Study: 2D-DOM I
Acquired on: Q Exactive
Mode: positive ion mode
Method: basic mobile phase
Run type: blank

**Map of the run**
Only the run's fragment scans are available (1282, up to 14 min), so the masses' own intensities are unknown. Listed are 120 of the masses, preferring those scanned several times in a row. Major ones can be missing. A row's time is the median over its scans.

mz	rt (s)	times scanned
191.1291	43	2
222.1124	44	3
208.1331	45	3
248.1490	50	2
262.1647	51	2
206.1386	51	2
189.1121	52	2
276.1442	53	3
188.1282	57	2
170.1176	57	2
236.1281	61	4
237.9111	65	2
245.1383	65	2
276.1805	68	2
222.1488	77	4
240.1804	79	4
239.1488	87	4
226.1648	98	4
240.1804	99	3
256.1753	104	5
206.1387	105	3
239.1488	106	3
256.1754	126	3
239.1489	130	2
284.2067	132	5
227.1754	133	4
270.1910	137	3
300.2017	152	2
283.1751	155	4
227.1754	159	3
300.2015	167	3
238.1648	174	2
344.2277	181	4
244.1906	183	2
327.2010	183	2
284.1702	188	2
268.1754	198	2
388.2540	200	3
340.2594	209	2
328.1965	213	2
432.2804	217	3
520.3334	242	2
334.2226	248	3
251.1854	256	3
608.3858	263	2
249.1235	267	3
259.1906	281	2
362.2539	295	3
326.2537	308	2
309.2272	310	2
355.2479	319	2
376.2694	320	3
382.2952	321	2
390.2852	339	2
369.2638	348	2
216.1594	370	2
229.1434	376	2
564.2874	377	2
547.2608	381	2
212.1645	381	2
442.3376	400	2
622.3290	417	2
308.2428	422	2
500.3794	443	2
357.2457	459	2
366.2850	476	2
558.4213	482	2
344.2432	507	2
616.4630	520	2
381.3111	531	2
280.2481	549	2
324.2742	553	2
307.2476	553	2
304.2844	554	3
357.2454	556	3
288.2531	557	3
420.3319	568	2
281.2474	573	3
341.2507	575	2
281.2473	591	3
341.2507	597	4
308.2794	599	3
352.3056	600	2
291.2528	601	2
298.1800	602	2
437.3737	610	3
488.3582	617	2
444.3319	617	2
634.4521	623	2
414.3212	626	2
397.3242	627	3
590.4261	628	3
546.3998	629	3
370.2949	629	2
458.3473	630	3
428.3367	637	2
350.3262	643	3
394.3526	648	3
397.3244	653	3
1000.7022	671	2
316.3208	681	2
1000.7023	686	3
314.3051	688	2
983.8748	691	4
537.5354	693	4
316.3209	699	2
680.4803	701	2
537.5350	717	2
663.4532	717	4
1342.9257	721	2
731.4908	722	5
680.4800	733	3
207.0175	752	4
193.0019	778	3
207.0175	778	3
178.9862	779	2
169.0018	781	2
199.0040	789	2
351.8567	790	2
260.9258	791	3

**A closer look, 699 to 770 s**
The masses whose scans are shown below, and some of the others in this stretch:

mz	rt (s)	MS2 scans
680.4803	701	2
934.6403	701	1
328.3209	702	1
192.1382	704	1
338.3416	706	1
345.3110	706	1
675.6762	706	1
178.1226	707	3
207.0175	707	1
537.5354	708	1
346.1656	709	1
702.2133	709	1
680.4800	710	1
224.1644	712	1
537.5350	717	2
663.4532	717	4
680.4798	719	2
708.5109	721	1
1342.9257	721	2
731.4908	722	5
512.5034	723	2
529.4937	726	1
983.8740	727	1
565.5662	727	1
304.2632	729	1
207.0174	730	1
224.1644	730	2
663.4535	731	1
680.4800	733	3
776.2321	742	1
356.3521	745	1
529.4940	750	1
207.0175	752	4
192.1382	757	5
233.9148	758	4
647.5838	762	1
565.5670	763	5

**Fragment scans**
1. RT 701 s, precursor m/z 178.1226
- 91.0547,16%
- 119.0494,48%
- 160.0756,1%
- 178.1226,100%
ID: Ion formula C11H16NO+; adduct and structure open.
Peak formulas, by exact mass:
178.1226 C11H16NO+ (precursor)
119.0494 C8H7O+ loss of C3H9N
91.0547 C7H7+ loss of C4H9NO

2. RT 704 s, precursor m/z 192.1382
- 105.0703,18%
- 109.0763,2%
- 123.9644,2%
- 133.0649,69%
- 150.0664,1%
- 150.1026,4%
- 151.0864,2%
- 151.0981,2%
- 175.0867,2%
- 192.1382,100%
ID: Best ion formula, uncertain: C12H18NO+. This spectrum alone may not be enough to confirm it.
Chance of each structure for C12H18NO [M]+:
0.28 trimethyl-[2-(4-methylphenyl)-2-oxoethyl]azanium, Cc1ccc(C(=O)C[N+](C)(C)C)cc1
0.72 other
Peak formulas, by exact mass:
192.1382 C12H18NO+ (precursor)
133.0649 C9H9O+ loss of C3H9N
105.0703 C8H9+ loss of C4H9NO

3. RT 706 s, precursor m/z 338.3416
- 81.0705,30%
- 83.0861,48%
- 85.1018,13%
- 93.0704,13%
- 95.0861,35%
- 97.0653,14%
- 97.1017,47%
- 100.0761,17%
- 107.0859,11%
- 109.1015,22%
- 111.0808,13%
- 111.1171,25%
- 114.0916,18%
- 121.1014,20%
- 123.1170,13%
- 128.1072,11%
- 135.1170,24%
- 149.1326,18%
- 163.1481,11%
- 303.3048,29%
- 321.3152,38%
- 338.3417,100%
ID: Ion formula C22H44NO+; adduct and structure open. Class: Fatty Acyls. May be an in-source fragment.
Peak formulas, by exact mass:
338.3417 C22H44NO+ (precursor)
321.3152 C22H41O+ loss of NH3
303.3048 C22H39+ loss of H2O + NH3
163.1481 C12H19+
149.1326 C11H17+
135.1170 C10H15+
128.1072 C7H14NO+
123.1170 C9H15+
121.1014 C9H13+
114.0916 C6H12NO+
111.1171 C8H15+
111.0808 C7H11O+
109.1015 C8H13+
107.0859 C8H11+
100.0761 C5H10NO+
97.1017 C7H13+
97.0653 C6H9O+
95.0861 C7H11+
93.0704 C7H9+
85.1018 C6H13+
83.0861 C6H11+
81.0705 C6H9+

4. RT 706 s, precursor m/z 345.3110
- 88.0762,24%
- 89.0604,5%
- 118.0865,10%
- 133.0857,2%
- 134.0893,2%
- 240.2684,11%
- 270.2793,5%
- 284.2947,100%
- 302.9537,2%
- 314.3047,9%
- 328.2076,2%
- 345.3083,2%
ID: Best ion formula, uncertain: C19H41N2O3+.
Peak formulas, by exact mass:
345.3083 C19H41N2O3+ (precursor)
284.2947 C18H38NO+ loss of CH3NO2
270.2793 C17H36NO+ loss of C2H5NO2
240.2684 C16H34N+ loss of C3H7NO3
118.0865 C5H12NO2+
88.0762 C4H10NO+

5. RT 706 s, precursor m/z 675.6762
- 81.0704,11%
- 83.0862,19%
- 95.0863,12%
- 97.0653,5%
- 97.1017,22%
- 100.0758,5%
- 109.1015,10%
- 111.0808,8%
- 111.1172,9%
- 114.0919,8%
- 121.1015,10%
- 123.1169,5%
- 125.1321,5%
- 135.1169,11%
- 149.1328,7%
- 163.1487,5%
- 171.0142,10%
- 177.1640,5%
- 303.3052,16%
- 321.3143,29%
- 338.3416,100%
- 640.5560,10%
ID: Ion formula C44H87N2O2+; adduct and structure open. Class: Fatty Acyls.
Peak formulas, by exact mass:
338.3416 C22H44NO+
303.3052 C22H39+
177.1640 C13H21+
163.1487 C12H19+
149.1328 C11H17+
135.1169 C10H15+
125.1321 C9H17+
123.1169 C9H15+
121.1015 C9H13+
114.0919 C6H12NO+
111.1172 C8H15+
111.0808 C7H11O+
109.1015 C8H13+
100.0758 C5H10NO+
97.1017 C7H13+
97.0653 C6H9O+
95.0863 C7H11+
83.0862 C6H11+
81.0704 C6H9+

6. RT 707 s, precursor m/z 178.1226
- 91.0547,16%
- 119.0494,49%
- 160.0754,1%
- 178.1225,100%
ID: Ion formula C11H16NO+; adduct and structure open.
Peak formulas, by exact mass:
178.1225 C11H16NO+ (precursor)
119.0494 C8H7O+ loss of C3H9N
91.0547 C7H7+ loss of C4H9NO

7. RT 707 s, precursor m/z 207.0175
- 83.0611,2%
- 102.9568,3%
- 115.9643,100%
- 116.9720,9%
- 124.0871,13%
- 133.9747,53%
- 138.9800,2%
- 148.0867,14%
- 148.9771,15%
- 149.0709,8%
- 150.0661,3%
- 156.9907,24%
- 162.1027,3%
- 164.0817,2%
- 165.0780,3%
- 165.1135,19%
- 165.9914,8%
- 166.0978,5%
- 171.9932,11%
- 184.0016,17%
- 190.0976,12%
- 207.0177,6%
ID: No annotation.

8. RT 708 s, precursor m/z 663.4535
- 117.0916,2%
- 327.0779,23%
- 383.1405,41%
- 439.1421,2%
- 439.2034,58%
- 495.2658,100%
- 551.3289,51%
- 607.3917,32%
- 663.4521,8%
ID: Level 2: Tris(2,4-di-tert-butylphenyl)phosphate | C42H63O4P | [M+H]+ | CC(C)(C)c1ccc(OP(=O)(Oc2ccc(C(C)(C)C)cc2C(C)(C)C)Oc2ccc(C(C)(C)C)cc2C(C)(C)C)c(C(C)(C)C)c1. (Organic acids and derivatives > Organic phosphoric acids and derivatives).
Peak formulas, by exact mass:
663.4521 C42H64O4P+ (precursor)
607.3917 C38H56O4P+ loss of C4H8
551.3289 C34H48O4P+ loss of C8H16
495.2658 C30H40O4P+ loss of C12H24
439.2034 C26H32O4P+
383.1405 C22H24O4P+

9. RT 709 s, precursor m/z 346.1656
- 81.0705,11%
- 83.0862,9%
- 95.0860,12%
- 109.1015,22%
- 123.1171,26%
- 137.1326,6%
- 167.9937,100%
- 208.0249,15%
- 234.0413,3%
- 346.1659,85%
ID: Tentative formulas, best first: C19H24NO5+ 0.52. Assuming C19H24NO5+: fragments: 208.0249 C9H6NO5+, 137.1326 C10H17+, 123.1171 C9H15+, 109.1015 C8H13+, 95.0860 C7H11+, 83.0862 C6H11+, 81.0705 C6H9+.

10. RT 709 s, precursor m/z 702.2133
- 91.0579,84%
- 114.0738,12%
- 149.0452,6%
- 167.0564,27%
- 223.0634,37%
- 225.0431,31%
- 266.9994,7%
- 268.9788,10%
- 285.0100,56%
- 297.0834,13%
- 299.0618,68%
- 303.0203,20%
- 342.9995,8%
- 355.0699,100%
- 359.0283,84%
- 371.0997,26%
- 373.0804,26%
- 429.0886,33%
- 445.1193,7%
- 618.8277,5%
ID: Likely siloxane background ion.

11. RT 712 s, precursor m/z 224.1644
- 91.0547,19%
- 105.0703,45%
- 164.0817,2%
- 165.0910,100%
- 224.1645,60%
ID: Ion formula C13H22NO2+; adduct and structure open.
Peak formulas, by exact mass:
224.1645 C13H22NO2+ (precursor)
165.0910 C10H13O2+ loss of C3H9N
105.0703 C8H9+ loss of C5H13NO2
91.0547 C7H7+ loss of C6H15NO2

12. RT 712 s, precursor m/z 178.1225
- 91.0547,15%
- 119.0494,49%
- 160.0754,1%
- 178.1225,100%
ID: Ion formula C11H16NO+; adduct and structure open.
Chance of each structure for C11H16NO [M]+:
0.19 trimethyl(phenacyl)azanium, C[N+](C)(C)CC(=O)c1ccccc1
0.06 [(E)-2-(4-hydroxyphenyl)ethenyl]-trimethylazanium, C[N+](C)(C)C=Cc1ccc(O)cc1
0.06 trimethyl-(4-methylbenzoyl)azanium, Cc1ccc(C(=O)[N+](C)(C)C)cc1
0.04 (2-formylphenyl)methyl-trimethylazanium, C[N+](C)(C)Cc1ccccc1C=O
0.65 other
Peak formulas, by exact mass:
178.1225 C11H16NO+ (precursor)
119.0494 C8H7O+ loss of C3H9N
91.0547 C7H7+ loss of C4H9NO

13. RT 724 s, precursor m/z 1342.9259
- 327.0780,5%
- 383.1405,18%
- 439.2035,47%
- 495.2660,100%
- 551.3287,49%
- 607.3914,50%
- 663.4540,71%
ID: This mass peaks at the same time as that of scan 8, and the two masses fit one molecule, C42H63O4P, as [M+H]+ there and [2M+NH4]+ here. That would make the ion C84H130NO8P2+.

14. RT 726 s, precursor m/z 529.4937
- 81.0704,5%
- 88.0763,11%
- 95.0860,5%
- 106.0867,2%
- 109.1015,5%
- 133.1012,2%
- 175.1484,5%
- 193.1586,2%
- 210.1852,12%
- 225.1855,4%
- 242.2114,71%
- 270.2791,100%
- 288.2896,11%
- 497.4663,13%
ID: Best ion formula, uncertain: C31H65N2O4+.
Peak formulas, by exact mass:
288.2896 C17H38NO2+
270.2791 C17H36NO+
242.2114 C14H28NO2+
225.1855 C14H25O2+
210.1852 C13H24NO+
175.1484 C13H19+
109.1015 C8H13+
95.0860 C7H11+
88.0763 C4H10NO+
81.0704 C6H9+

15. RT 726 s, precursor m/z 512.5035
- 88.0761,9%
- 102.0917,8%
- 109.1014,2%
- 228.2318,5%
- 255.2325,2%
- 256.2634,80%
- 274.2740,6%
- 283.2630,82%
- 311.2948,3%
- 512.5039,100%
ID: Ion formula C32H66NO3+; adduct and structure open.
Peak formulas, by exact mass:
512.5039 C32H66NO3+ (precursor)
283.2630 C18H35O2+
274.2740 C16H36NO2+
256.2634 C16H34NO+
102.0917 C5H12NO+
88.0761 C4H10NO+

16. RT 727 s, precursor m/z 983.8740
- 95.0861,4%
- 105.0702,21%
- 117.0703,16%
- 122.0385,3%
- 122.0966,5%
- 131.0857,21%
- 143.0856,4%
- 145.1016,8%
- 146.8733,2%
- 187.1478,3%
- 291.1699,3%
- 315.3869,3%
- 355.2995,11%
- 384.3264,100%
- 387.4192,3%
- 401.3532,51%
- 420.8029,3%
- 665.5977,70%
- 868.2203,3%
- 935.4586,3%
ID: Small ions: 145.1016 C11H13+, 131.0857 C10H11+, 117.0703 C9H9+, 105.0702 C8H9+.

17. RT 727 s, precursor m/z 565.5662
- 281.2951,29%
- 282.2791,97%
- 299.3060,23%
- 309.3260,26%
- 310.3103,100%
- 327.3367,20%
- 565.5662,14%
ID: [M+H]+ of C36H72N2O2; probably N-[2-(hexadecanoylamino)ethyl]octadecanamide, CCCCCCCCCCCCCCCCCC(=O)NCCNC(=O)CCCCCCCCCCCCCCC or a near isomer. Class: Fatty Acyls.
Peak formulas, by exact mass:
565.5662 C36H73N2O2+ (precursor)
310.3103 C20H40NO+
299.3060 C18H39N2O+
282.2791 C18H36NO+
281.2951 C18H37N2+

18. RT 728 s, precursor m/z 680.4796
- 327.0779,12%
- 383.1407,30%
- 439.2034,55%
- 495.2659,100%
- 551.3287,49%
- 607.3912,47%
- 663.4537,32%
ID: Likely Tris(2,4-di-tert-butylphenyl)phosphate, CC(C)(C)c1ccc(OP(=O)(Oc2ccc(C(C)(C)C)cc2C(C)(C)C)Oc2ccc(C(C)(C)C)cc2C(C)(C)C)c(C(C)(C)C)c1 (C42H63O4P, [M+NH4]+). Class: Organic phosphoric acids and derivatives.
Chance of each structure for C42H63O4P [M+NH4]+:
0.84 Tris(2,4-di-tert-butylphenyl)phosphate, CC(C)(C)c1ccc(OP(=O)(Oc2ccc(C(C)(C)C)cc2C(C)(C)C)Oc2ccc(C(C)(C)C)cc2C(C)(C)C)c(C(C)(C)C)c1
0.16 other
Peak formulas, by exact mass:
663.4537 C42H64O4P+ loss of NH3
607.3912 C38H56O4P+ loss of C4H11N
551.3287 C34H48O4P+ loss of C8H19N
495.2659 C30H40O4P+ loss of C12H27N
439.2034 C26H32O4P+
383.1407 C22H24O4P+
327.0779 C18H16O4P+

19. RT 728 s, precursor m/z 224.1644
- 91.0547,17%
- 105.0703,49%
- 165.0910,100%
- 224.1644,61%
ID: Ion formula C13H22NO2+; adduct and structure open.
Peak formulas, by exact mass:
224.1644 C13H22NO2+ (precursor)
165.0910 C10H13O2+ loss of C3H9N
105.0703 C8H9+ loss of C5H13NO2
91.0547 C7H7+ loss of C6H15NO2

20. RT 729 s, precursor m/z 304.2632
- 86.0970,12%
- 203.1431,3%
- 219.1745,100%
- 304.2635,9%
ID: Likely formula C20H33NO ([M+H]+, ion C20H34NO+).
Chance of each structure for C20H33NO [M+H]+:
0.39 2,6-ditert-butyl-4-(piperidin-1-ylmethyl)phenol, CC(C)(C)c1cc(CN2CCCCC2)cc(C(C)(C)C)c1O
0.04 2,6-ditert-butyl-4-[(cyclopentylamino)methyl]phenol, CC(C)(C)c1cc(CNC2CCCC2)cc(C(C)(C)C)c1O
0.57 other
Peak formulas, by exact mass:
304.2635 C20H34NO+ (precursor)
219.1745 C15H23O+ loss of C5H11N
86.0970 C5H12N+

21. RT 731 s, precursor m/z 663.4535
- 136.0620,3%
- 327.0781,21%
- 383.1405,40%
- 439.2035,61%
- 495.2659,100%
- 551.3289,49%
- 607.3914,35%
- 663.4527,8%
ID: Comes out with scan 18, and the two masses fit one molecule, C42H63O4P, as [M+NH4]+ there and [M+H]+ here. C42H63O4P, seen as [M+H]+. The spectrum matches Tris(2,4-di-tert-butylphenyl)phosphate, CC(C)(C)c1ccc(OP(=O)(Oc2ccc(C(C)(C)C)cc2C(C)(C)C)Oc2ccc(C(C)(C)C)cc2C(C)(C)C)c(C(C)(C)C)c1 (MSI level 2). (Organic phosphoric acids and derivatives).
Peak formulas, by exact mass:
663.4527 C42H64O4P+ (precursor)
607.3914 C38H56O4P+ loss of C4H8
551.3289 C34H48O4P+ loss of C8H16
495.2659 C30H40O4P+ loss of C12H24
439.2035 C26H32O4P+
383.1405 C22H24O4P+

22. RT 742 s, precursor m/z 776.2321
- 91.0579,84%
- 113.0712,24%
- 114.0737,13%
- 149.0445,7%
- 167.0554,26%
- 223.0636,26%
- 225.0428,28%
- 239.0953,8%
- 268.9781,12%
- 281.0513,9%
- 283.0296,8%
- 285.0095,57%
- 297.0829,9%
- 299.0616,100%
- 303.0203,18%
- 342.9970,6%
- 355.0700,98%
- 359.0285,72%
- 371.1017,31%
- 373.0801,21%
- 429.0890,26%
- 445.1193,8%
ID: Likely siloxane background ion.

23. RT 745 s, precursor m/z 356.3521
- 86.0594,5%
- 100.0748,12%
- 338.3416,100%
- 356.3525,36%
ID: Likely formula C22H45NO2 ([M+H]+, ion C22H46NO2+).
Peak formulas, by exact mass:
356.3525 C22H46NO2+ (precursor)
338.3416 C22H44NO+ loss of H2O
86.0594 C4H8NO+

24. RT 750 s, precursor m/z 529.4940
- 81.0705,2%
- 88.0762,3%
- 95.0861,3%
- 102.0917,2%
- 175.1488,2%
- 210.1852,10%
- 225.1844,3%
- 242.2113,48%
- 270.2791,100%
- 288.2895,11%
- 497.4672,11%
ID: Best ion formula, uncertain: C31H65N2O4+.
Peak formulas, by exact mass:
288.2895 C17H38NO2+
270.2791 C17H36NO+
242.2113 C14H28NO2+
210.1852 C13H24NO+

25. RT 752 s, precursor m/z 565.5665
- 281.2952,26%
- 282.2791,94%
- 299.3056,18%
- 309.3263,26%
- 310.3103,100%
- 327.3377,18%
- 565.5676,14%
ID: [M+H]+ of C36H72N2O2; probably N-[2-(hexadecanoylamino)ethyl]octadecanamide, CCCCCCCCCCCCCCCCCC(=O)NCCNC(=O)CCCCCCCCCCCCCCC or a near isomer. Class: Fatty Acyls.
Peak formulas, by exact mass:
565.5676 C36H73N2O2+ (precursor)
327.3377 C20H43N2O+
310.3103 C20H40NO+
309.3263 C20H41N2+
299.3056 C18H39N2O+
282.2791 C18H36NO+
281.2952 C18H37N2+

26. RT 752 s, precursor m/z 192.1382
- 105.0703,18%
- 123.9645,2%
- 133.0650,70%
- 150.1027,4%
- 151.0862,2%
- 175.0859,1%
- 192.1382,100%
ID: Best ion formula, uncertain: C12H18NO+. This spectrum alone may not be enough to confirm it.
Chance of each structure for C12H18NO [M]+:
0.28 trimethyl-[2-(4-methylphenyl)-2-oxoethyl]azanium, Cc1ccc(C(=O)C[N+](C)(C)C)cc1
0.72 other
Peak formulas, by exact mass:
192.1382 C12H18NO+ (precursor)
133.0650 C9H9O+ loss of C3H9N
105.0703 C8H9+ loss of C4H9NO

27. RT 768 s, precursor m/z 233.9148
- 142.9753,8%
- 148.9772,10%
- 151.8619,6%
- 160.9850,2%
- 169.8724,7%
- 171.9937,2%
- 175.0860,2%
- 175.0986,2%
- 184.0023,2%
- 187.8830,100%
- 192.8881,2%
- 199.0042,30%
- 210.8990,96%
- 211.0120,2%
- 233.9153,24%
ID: Likely inorganic or metal-containing ion.

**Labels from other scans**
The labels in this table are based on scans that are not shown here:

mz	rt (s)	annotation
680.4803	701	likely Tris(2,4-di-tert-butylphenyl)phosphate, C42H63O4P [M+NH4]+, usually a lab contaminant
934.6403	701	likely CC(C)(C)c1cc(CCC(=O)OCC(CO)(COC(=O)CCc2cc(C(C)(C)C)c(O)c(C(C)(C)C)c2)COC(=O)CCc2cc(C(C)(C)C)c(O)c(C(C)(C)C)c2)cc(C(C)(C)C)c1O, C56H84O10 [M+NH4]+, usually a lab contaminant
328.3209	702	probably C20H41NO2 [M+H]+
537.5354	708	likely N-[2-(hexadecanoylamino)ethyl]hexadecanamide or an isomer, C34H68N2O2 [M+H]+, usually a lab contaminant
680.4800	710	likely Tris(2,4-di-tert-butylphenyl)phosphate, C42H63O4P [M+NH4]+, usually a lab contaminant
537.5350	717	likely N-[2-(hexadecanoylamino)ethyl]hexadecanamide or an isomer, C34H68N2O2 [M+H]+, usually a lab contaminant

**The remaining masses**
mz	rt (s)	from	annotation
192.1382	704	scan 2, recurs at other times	tentatively C12H18NO+ (perhaps background, or a peak's tail)
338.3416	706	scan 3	C22H44NO+
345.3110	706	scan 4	tentatively C19H41N2O3+
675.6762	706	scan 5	C44H87N2O2+
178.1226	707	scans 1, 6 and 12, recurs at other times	C11H16NO+ (perhaps background, or a peak's tail)
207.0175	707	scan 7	not assigned
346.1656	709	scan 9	not assigned
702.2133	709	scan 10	probably a siloxane background ion
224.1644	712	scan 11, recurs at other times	C13H22NO2+ (perhaps background, or a peak's tail)
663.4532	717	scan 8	putatively Tris(2,4-di-tert-butylphenyl)phosphate, C42H63O4P [M+H]+, usually a lab contaminant
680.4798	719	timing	probably [M+NH4]+ of the molecule that gives 663.4532 (putatively Tris(2,4-di-tert-butylphenyl)phosphate), usually a lab contaminant
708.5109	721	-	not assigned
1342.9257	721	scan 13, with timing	probably [2M+NH4]+ of the molecule that gives 663.4532 (putatively Tris(2,4-di-tert-butylphenyl)phosphate), usually a lab contaminant
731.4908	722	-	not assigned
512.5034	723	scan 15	C32H66NO3+
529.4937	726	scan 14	tentatively C31H65N2O4+
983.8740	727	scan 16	not assigned
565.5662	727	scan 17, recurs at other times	likely N-[2-(hexadecanoylamino)ethyl]octadecanamide or an isomer, C36H72N2O2 [M+H]+, usually a lab contaminant (perhaps background, or a peak's tail)
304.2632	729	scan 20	probably C20H33NO [M+H]+
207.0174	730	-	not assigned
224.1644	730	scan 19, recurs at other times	C13H22NO2+ (perhaps background, or a peak's tail)
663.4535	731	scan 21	putatively Tris(2,4-di-tert-butylphenyl)phosphate, C42H63O4P [M+H]+, usually a lab contaminant
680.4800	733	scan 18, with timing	probably [M+NH4]+ of the molecule that gives 663.4535 (putatively Tris(2,4-di-tert-butylphenyl)phosphate), usually a lab contaminant
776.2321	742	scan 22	probably a siloxane background ion
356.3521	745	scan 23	probably C22H45NO2 [M+H]+
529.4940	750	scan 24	tentatively C31H65N2O4+
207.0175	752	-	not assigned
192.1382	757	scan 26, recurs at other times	tentatively C12H18NO+ (perhaps background, or a peak's tail)
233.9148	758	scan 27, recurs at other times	probably an inorganic or metal-containing ion (perhaps background, or a peak's tail)
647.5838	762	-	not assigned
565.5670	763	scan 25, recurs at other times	likely N-[2-(hexadecanoylamino)ethyl]octadecanamide or an isomer, C36H72N2O2 [M+H]+, usually a lab contaminant (perhaps background, or a peak's tail)

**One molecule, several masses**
- At 717 s, 3 masses probably come from one molecule, putatively Tris(2,4-di-tert-butylphenyl)phosphate (C42H63O4P), usually a lab contaminant: 663.4532 [M+H]+, 680.4798 [M+NH4]+ and 1342.9257 [2M+NH4]+.
- At 731 s, 2 masses probably come from one molecule, putatively Tris(2,4-di-tert-butylphenyl)phosphate (C42H63O4P), usually a lab contaminant: 663.4535 [M+H]+ and 680.4800 [M+NH4]+.